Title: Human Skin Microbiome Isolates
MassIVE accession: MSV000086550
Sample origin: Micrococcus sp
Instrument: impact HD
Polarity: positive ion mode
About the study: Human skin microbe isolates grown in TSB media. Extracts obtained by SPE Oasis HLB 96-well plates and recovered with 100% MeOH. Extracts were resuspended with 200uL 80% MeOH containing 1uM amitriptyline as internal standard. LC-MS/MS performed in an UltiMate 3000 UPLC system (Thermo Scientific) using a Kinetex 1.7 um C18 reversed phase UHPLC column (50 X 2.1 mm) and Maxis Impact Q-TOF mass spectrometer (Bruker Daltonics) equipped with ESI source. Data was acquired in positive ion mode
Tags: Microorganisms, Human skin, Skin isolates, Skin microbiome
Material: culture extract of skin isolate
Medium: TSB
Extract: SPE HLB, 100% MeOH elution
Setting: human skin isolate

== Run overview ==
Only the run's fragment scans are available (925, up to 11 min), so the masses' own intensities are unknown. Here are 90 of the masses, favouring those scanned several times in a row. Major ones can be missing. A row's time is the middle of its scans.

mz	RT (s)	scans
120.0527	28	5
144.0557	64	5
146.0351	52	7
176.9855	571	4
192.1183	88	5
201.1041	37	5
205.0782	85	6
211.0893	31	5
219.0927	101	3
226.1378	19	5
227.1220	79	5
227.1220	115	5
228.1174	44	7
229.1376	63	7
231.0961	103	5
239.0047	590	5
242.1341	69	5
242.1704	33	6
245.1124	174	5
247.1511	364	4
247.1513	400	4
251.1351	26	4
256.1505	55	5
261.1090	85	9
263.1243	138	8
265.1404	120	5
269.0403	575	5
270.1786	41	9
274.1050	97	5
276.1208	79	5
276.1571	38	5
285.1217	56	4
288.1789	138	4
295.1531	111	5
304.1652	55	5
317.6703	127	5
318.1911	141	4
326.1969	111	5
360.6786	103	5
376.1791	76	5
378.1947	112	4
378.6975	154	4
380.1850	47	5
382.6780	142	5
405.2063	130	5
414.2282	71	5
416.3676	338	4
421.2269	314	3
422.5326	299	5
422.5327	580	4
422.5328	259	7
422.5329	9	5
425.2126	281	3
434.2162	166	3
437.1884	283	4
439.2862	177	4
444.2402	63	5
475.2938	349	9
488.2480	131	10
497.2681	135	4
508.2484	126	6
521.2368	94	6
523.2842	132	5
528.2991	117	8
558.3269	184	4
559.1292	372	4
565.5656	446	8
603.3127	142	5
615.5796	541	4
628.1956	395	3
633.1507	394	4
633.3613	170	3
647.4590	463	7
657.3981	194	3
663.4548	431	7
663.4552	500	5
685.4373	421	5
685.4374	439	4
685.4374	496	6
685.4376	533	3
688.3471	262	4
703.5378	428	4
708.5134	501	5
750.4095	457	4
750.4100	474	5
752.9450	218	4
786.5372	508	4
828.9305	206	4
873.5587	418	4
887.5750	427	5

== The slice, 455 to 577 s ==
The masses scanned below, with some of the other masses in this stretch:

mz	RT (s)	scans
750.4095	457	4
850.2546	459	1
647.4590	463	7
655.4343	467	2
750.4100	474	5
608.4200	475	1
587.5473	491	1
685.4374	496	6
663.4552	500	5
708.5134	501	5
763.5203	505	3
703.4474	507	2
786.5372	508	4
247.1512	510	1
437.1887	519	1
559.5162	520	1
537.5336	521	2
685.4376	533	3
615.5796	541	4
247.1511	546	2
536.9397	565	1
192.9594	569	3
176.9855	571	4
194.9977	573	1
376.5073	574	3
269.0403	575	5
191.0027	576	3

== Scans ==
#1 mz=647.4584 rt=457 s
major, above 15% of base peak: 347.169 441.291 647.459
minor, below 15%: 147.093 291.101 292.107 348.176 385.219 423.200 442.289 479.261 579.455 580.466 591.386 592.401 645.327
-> The ion is C42H64O3P+. This scan alone may not settle the call.

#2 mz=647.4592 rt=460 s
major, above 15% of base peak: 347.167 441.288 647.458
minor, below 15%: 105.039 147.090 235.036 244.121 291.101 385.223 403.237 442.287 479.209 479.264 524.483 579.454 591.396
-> The ion is C42H64O3P+. This scan alone may not settle the call.

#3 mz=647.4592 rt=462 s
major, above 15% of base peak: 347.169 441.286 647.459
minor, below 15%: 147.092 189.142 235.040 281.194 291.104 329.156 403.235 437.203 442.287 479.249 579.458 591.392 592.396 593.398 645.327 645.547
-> The ion is C42H64O3P+. This scan alone may not settle the call.

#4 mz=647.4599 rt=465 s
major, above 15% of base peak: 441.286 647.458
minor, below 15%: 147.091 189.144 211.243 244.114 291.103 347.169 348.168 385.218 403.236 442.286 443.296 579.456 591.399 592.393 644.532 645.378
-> The ion is C42H64O3P+. This scan alone may not settle the call.

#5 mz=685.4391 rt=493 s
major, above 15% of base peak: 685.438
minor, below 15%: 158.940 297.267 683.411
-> Best ion formula, uncertain: C42H63NaO4P+. Another ion of the same compound would help confirm this.

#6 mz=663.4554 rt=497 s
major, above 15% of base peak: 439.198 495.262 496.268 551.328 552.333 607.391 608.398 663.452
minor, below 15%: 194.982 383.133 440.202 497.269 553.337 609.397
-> The ion is C42H64O4P+. This scan alone may not settle the call.

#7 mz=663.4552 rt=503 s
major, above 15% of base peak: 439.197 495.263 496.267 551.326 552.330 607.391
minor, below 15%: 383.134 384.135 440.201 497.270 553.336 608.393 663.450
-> The ion is C42H64O4P+. This scan alone may not settle the call.

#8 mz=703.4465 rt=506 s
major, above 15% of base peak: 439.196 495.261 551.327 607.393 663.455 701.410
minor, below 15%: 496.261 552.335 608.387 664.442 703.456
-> Best ion formula, uncertain: C42H65NaO5P+.
Peak formulas, by exact mass: 607.393 = C38H56O4P+ (C4H9NaO lost) | 663.455 = C42H64O4P+ (HNaO lost)

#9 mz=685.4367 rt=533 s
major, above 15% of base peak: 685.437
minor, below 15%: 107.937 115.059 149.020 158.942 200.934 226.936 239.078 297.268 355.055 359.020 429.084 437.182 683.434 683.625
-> The ion is C42H63NaO4P+. Another ion of the same compound would help confirm this.

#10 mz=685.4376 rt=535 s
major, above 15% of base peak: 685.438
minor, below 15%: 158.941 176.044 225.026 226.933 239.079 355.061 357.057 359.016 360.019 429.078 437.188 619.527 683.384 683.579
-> Best ion formula, uncertain: C42H63NaO4P+. Another ion of the same compound would help confirm this.

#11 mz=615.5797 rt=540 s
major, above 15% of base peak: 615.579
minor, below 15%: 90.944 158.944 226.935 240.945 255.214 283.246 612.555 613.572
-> Likely inorganic or metal-containing ion. This scan alone may not settle the call.

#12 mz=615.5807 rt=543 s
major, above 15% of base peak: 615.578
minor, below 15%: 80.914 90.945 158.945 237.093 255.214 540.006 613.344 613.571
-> Likely inorganic or metal-containing ion. This scan alone may not settle the call.

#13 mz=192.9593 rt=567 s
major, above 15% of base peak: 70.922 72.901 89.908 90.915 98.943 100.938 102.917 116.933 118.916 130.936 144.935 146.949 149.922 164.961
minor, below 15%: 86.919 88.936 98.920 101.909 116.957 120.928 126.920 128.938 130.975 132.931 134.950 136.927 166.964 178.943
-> Likely inorganic or metal-containing ion.

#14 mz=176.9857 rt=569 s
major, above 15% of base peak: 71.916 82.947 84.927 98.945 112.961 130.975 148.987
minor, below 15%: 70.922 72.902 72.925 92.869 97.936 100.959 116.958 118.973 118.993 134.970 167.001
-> Likely inorganic or metal-containing ion.

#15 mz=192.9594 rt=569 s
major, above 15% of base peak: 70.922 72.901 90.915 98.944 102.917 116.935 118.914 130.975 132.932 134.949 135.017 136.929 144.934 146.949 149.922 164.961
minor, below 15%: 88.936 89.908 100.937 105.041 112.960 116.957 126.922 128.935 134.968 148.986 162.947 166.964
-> Likely inorganic or metal-containing ion.

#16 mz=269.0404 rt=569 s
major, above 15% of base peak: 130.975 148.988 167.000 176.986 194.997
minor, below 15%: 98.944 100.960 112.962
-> Likely inorganic or metal-containing ion.

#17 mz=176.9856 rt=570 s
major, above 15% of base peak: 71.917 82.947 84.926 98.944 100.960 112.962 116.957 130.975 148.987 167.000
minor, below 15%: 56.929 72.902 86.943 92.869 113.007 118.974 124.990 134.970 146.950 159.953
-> Likely inorganic or metal-containing ion.

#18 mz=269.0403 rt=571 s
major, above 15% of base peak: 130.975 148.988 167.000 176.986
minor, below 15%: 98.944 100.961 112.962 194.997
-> Likely inorganic or metal-containing ion.

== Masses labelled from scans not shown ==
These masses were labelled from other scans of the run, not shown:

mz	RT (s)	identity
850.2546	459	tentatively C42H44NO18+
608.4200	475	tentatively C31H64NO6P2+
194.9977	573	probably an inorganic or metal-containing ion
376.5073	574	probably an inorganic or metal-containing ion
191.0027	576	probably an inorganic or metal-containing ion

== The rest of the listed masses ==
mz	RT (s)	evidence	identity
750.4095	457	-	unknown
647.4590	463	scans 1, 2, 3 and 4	probably C42H64O3P+
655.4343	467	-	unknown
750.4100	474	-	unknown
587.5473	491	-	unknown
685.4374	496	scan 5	tentatively C42H63NaO4P+
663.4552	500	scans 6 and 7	probably C42H64O4P+
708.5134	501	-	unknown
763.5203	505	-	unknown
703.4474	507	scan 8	tentatively C42H65NaO5P+
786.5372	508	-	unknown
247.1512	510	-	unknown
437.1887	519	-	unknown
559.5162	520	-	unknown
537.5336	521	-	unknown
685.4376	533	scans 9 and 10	probably C42H63NaO4P+
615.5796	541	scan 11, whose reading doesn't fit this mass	unknown
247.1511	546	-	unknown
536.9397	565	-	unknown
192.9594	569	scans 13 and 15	probably an inorganic or metal-containing ion
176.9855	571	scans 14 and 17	probably an inorganic or metal-containing ion
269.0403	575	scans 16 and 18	probably an inorganic or metal-containing ion